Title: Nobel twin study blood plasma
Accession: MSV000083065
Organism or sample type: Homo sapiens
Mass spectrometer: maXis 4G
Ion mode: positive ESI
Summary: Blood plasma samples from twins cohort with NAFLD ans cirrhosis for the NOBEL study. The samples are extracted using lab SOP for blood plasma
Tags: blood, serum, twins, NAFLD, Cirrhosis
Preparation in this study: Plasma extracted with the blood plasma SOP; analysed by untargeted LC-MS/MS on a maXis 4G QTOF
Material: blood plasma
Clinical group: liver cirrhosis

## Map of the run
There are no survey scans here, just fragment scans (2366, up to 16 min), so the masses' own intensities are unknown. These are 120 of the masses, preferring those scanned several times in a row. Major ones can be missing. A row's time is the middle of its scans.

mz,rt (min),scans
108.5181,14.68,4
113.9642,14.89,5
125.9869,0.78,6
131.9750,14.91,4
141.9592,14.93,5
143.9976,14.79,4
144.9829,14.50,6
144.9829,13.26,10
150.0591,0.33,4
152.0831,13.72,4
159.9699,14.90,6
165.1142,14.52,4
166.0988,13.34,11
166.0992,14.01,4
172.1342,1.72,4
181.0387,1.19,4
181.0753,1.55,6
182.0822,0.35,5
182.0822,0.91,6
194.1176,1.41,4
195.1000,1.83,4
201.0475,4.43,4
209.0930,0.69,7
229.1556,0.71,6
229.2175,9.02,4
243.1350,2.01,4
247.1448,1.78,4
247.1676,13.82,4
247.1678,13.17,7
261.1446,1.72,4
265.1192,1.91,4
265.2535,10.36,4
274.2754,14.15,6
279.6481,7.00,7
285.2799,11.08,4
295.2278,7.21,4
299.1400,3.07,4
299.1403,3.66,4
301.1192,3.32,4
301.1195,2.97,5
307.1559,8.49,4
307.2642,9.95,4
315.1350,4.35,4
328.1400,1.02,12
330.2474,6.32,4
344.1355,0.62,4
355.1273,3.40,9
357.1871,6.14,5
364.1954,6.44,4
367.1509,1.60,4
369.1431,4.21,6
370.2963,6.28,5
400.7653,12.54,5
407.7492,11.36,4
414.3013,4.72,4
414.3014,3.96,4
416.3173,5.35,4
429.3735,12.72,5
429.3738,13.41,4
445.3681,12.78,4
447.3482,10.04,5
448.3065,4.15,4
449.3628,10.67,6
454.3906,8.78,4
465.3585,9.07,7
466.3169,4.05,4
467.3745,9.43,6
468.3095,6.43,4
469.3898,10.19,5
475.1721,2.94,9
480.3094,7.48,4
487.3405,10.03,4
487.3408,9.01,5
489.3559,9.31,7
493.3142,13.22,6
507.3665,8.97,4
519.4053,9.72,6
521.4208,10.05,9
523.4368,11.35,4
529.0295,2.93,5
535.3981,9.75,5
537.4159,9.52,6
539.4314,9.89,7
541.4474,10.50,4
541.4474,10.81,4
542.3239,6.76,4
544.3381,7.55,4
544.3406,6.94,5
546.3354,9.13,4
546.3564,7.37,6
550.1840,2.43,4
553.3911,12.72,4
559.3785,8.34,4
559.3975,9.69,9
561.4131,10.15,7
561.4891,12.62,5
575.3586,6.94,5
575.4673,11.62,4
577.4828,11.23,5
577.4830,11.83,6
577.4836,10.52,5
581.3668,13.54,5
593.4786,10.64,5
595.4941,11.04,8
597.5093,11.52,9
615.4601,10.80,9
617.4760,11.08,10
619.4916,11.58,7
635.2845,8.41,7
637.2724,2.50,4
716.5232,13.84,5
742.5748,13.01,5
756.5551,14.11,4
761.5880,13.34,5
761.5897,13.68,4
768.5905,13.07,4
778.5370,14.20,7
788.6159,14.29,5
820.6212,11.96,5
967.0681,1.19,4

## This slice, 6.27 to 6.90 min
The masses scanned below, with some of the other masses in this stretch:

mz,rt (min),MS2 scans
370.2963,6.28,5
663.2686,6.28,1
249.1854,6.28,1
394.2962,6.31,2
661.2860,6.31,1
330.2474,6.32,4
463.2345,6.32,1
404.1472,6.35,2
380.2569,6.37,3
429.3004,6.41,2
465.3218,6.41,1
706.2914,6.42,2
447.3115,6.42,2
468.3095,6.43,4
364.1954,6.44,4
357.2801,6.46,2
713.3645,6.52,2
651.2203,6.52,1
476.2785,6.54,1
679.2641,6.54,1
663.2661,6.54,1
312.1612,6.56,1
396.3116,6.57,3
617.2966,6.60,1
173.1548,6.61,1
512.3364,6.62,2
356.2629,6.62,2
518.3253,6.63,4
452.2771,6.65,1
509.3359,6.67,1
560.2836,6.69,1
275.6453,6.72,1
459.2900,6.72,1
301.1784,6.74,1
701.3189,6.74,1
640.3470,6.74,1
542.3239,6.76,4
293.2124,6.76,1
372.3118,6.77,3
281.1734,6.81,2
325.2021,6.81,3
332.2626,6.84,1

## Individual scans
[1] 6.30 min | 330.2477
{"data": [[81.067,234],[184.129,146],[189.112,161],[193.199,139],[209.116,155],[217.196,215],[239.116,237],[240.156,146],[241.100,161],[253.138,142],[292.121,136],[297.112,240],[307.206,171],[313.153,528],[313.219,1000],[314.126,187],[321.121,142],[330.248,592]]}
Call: Best ion formula, uncertain: C18H36NO2S+. A better scan would help confirm this. Much of the strong signal is not assigned to this ion.

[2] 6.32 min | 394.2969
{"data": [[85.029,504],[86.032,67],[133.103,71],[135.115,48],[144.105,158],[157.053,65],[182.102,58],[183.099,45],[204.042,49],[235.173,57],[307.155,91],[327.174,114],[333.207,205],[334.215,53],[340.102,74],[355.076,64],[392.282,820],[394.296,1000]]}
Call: Best ion formula, uncertain: C23H40NO4+.

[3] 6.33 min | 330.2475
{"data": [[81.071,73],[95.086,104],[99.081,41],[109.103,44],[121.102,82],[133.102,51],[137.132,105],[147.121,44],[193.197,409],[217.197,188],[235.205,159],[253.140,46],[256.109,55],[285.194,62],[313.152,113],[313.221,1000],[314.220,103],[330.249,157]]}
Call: Best ion formula, uncertain: C18H36NO2S+. A better scan would help confirm this. Estimated probability 0.75.
Assigned peaks:
- m/z 81.071 C6H9+
- m/z 95.086 C7H11+
- m/z 99.081 C6H11O+
- m/z 109.103 C8H13+
- m/z 121.102 C9H13+
- m/z 133.102 C10H13+
- m/z 137.132 C10H17+
- m/z 147.121 C8H19S+
- m/z 217.197 C16H25+
- m/z 235.205 C16H27O+
- m/z 313.221 C18H33O2S+ (NH3 lost)
- m/z 330.249 C18H36NO2S+ (precursor)

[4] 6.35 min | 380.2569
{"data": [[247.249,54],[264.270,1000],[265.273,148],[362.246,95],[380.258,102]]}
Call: The ion is C18H39NO5P+. Much of the strong signal is not assigned to this ion.

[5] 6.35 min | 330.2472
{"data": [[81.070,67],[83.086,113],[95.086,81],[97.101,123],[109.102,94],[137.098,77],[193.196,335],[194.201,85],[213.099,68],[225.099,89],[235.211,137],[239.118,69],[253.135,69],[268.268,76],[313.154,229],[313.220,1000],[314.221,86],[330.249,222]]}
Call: Best ion formula, uncertain: C18H36NO2S+. A better scan would help confirm this. Estimated probability 0.75.
Assigned peaks:
- m/z 81.070 C6H9+
- m/z 83.086 C6H11+
- m/z 95.086 C7H11+
- m/z 97.101 C7H13+
- m/z 109.102 C8H13+
- m/z 193.196 C14H25+
- m/z 313.220 C18H33O2S+ (NH3 lost)
- m/z 330.249 C18H36NO2S+ (precursor)

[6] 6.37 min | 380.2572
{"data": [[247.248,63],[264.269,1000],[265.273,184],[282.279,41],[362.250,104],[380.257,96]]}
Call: The ion is C18H39NO5P+. Much of the strong signal is not assigned to this ion.

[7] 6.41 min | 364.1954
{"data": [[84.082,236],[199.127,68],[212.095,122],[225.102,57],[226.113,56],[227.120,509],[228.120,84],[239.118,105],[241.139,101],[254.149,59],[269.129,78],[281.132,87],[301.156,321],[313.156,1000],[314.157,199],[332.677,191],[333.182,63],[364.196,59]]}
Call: Likely metal adduct ion. Estimated probability 0.51.

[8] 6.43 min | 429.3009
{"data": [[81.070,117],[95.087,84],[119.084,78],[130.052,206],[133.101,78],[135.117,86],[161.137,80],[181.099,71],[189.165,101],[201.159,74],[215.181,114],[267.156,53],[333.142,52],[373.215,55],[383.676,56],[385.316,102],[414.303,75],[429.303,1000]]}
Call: Best ion formula, uncertain: C27H41O4+.

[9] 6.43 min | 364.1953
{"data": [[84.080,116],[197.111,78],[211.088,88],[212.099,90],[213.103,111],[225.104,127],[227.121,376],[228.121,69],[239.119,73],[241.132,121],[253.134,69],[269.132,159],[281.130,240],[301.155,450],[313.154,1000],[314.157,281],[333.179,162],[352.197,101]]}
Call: Likely metal adduct ion. Estimated probability 0.51.

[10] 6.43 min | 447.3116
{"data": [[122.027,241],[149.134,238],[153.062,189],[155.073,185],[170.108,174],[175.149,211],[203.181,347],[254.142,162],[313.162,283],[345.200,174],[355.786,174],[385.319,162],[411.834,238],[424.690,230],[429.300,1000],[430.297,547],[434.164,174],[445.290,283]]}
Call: The ion is C27H43O5+. Much of the strong signal is not assigned to this ion.

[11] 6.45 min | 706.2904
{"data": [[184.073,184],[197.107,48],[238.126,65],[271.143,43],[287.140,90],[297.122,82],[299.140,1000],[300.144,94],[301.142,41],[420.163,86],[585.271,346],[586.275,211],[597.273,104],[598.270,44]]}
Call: No confident match or formula.

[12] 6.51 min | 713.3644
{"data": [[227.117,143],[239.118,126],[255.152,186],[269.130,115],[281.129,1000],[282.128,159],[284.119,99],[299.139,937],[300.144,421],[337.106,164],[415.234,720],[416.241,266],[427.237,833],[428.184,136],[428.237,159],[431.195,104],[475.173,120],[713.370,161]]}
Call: Best ion formula, uncertain: C39H49N6O7+. Estimated probability 0.54.
Assigned peaks:
- m/z 239.118 C15H15N2O+
- m/z 269.130 C16H17N2O2+
- m/z 282.128 C21H16N+
- m/z 284.119 C19H14N3+
- m/z 427.237 C23H31N4O4+
- m/z 428.184 C22H26N3O6+
- m/z 431.195 C21H27N4O6+
- m/z 475.173 C24H23N6O5+
- m/z 713.370 C39H49N6O7+ (precursor)

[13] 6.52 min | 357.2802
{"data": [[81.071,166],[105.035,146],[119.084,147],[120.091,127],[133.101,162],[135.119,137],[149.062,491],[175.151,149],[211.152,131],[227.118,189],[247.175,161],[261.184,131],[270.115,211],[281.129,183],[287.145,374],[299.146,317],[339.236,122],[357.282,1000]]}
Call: By mass alone: 133.101 C10H13+, 81.071 C6H9+.

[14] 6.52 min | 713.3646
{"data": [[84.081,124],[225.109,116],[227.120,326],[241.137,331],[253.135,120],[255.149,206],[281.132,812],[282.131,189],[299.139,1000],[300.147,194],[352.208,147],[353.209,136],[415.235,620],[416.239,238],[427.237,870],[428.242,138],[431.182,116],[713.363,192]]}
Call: Best ion formula, uncertain: C39H49N6O7+. Estimated probability 0.54.
Assigned peaks:
- m/z 84.081 C5H10N+
- m/z 225.109 C7H17N2O6+
- m/z 227.120 C14H15N2O+
- m/z 253.135 C16H17N2O+
- m/z 255.149 C16H19N2O+
- m/z 282.131 C9H20N3O7+
- m/z 299.139 C17H19N2O3+
- m/z 415.235 C22H31N4O4+
- m/z 427.237 C23H31N4O4+
- m/z 713.363 C39H49N6O7+ (precursor)

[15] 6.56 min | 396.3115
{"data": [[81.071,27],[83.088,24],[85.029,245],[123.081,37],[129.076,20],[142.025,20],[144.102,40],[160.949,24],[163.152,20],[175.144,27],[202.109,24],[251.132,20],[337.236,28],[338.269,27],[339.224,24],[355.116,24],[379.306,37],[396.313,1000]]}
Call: acylcarnitine; CAR 16:2; C23H41NO4; [M+H]+.
Assigned peaks:
- m/z 85.029 C4H5O2+
- m/z 123.081 C8H11O+
- m/z 144.102 C7H14NO2+
- m/z 202.109 C9H16NO4+
- m/z 338.269 C20H36NO3+ (C3H6O lost)
- m/z 396.313 C23H42NO4+ (precursor)

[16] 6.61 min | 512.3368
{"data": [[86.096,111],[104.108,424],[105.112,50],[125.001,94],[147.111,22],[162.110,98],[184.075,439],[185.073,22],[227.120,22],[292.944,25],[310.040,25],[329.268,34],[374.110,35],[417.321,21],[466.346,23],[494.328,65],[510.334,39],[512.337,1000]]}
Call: Tentatively the lipid LPC 16:0;O (C24H50NO8P, [M+H]+). Estimated probability 0.93.
Assigned peaks:
- m/z 86.096 C5H12N+
- m/z 104.108 C5H14NO+
- m/z 125.001 C2H6O4P+
- m/z 184.075 C12H10NO+
- m/z 329.268 C19H37O4+
- m/z 494.328 C24H49NO7P+ (H2O lost)

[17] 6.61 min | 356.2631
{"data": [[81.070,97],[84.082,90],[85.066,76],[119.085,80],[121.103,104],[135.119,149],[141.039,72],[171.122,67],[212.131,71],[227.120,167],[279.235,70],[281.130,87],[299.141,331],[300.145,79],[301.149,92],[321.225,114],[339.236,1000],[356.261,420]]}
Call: Best ion formula, uncertain: C20H38NO2S+. A better scan would help confirm this. Estimated probability 0.78.
Assigned peaks:
- m/z 81.070 C6H9+
- m/z 84.082 C5H10N+
- m/z 85.066 C5H9O+
- m/z 171.122 C10H19S+
- m/z 279.235 C18H31O2+ (C2H7NS lost)
- m/z 321.225 C20H33OS+ (H2O + NH3 lost)
- m/z 339.236 C20H35O2S+ (NH3 lost)
- m/z 356.261 C20H38NO2S+ (precursor)

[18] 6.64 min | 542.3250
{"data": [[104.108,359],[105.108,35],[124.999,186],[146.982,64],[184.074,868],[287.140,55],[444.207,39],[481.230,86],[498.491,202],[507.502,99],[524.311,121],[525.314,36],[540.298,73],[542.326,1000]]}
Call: Tentatively the lipid LPC 20:5 (C28H48NO7P, [M+H]+). A better scan would help confirm this. Estimated probability 0.60.
Assigned peaks:
- m/z 104.108 C5H14NO+
- m/z 184.074 C5H15NO4P+
- m/z 542.326 C28H49NO7P+ (precursor)

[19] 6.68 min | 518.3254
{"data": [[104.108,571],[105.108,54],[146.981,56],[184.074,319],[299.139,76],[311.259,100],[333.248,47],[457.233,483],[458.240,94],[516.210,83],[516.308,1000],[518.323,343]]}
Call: Ion C26H49NO7P+, likely [M+H]+ of C26H48NO7P; structure open.

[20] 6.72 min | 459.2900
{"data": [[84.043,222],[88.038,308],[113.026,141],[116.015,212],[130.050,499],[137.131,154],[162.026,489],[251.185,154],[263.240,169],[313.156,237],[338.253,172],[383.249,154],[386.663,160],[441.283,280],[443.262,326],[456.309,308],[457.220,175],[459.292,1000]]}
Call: By mass alone: 130.050 C5H8NO3+.

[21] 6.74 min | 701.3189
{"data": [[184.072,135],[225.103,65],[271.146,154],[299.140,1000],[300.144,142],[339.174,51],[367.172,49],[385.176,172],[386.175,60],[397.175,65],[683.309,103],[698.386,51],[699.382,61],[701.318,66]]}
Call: Candidate ion formulas, none certain: C38H45N4O9+, score 0.14. Neutral losses: H2O to 683.309.

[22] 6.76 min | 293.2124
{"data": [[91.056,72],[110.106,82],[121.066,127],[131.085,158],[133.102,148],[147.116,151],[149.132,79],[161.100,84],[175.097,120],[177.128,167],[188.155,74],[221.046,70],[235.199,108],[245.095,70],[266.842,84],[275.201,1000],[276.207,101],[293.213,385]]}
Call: The ion is C18H29O3+. Estimated probability 0.99.
Assigned peaks:
- m/z 121.066 C8H9O+
- m/z 133.102 C10H13+
- m/z 149.132 C11H17+
- m/z 177.128 C12H17O+
- m/z 275.201 C18H27O2+ (H2O lost)
- m/z 293.213 C18H29O3+ (precursor)

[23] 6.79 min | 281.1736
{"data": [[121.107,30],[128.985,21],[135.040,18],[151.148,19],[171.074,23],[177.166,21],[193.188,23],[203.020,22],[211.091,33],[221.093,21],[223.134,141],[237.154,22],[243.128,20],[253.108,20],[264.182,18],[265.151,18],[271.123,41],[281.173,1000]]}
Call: Best ion formula, uncertain: C14H26NaO4+. A better scan would help confirm this.

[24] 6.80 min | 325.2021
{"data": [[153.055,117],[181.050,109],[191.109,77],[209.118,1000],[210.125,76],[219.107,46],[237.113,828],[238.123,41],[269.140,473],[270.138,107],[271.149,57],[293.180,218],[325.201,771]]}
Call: Ion C18H29O5+, likely [M+H]+ of C18H28O5; structure open. Estimated probability 0.81.
Assigned peaks:
- m/z 153.055 C8H9O3+
- m/z 181.050 C9H9O4+
- m/z 191.109 C12H15O2+
- m/z 209.118 C12H17O3+
- m/z 237.113 C13H17O4+ (C5H12O lost)
- m/z 269.140 C14H21O5+ (C4H8 lost)
- m/z 325.201 C18H29O5+ (precursor)

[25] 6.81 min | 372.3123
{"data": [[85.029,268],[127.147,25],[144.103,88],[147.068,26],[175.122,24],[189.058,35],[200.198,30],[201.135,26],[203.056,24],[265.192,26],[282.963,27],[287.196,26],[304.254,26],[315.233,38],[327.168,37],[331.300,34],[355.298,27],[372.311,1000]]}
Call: Best ion formula, uncertain: C21H42NO4+. Estimated probability 0.75.
Assigned peaks:
- m/z 85.029 C4H5O2+
- m/z 144.103 C7H14NO2+
- m/z 372.311 C21H42NO4+ (precursor)

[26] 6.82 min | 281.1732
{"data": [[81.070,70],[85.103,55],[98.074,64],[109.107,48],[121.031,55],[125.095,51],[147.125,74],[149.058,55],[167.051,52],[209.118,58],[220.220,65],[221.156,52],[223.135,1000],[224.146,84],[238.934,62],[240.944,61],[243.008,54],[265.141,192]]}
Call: Best ion formula, uncertain: C14H26NaO4+. Much of the strong signal is not assigned to this ion.

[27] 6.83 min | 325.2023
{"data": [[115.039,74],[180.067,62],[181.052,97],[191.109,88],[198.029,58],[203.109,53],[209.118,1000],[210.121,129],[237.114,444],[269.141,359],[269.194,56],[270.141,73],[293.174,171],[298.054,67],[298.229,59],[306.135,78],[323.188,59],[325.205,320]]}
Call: Ion C18H29O5+, likely [M+H]+ of C18H28O5; structure open. A better scan would help confirm this. Estimated probability 0.78.
Assigned peaks:
- m/z 115.039 C5H7O3+
- m/z 181.052 C9H9O4+
- m/z 209.118 C12H17O3+
- m/z 237.114 C13H17O4+ (C5H12O lost)
- m/z 269.141 C14H21O5+ (C4H8 lost)
- m/z 293.174 C17H25O4+ (CH4O lost)
- m/z 325.205 C18H29O5+ (precursor)

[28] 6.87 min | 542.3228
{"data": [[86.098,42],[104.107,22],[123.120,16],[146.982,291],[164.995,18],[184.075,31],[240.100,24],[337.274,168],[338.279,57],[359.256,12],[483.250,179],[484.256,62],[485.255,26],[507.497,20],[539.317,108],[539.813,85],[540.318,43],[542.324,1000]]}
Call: Ion C26H50NNaO7P+, likely [M+Na]+ of C26H50NO7P; structure open. Estimated probability 0.95. Likely class: Glycerophospholipids.
Assigned peaks:
- m/z 104.107 C5H14NO+
- m/z 146.982 C2H5NaO4P+
- m/z 359.256 C21H36NaO3+
- m/z 483.250 C23H41NaO7P+ (C3H9N lost)

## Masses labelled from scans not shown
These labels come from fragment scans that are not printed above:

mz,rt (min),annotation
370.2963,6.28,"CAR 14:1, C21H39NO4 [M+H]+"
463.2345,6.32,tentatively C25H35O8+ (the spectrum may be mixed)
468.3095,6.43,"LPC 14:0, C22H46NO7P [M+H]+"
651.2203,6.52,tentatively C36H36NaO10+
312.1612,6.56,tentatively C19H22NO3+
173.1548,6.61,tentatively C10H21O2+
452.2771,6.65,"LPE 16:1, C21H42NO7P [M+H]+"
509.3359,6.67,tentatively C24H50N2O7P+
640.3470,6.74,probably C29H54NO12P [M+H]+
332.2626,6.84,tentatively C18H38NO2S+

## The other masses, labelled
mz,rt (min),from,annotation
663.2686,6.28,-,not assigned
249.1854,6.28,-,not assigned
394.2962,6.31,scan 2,tentatively C23H40NO4+
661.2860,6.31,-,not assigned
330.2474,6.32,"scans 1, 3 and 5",tentatively C18H36NO2S+ (the spectrum may be mixed)
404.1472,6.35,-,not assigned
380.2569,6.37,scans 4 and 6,probably C18H39NO5P+ (the spectrum may be mixed)
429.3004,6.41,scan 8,tentatively C27H41O4+
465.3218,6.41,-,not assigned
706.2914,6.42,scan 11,not assigned
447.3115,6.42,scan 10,probably C27H43O5+ (the spectrum may be mixed)
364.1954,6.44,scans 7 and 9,probably a metal adduct ion
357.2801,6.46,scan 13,not assigned
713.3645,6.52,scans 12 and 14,tentatively C39H49N6O7+
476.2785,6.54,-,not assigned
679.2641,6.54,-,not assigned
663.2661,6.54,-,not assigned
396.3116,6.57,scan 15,"CAR 16:2, C23H41NO4 [M+H]+"
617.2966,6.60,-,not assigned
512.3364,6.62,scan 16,"tentatively LPC 16:0;O, C24H50NO8P [M+H]+"
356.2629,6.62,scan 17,tentatively C20H38NO2S+
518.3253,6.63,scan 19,probably C26H48NO7P [M+H]+
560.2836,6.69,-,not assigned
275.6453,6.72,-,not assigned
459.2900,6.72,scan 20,not assigned
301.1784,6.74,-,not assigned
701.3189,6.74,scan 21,not assigned
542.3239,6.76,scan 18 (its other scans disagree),"tentatively LPC 20:5, C28H48NO7P [M+H]+"
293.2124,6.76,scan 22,C18H29O3+
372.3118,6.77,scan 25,tentatively C21H42NO4+
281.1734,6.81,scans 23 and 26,tentatively C14H26NaO4+
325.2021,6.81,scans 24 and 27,probably C18H28O5 [M+H]+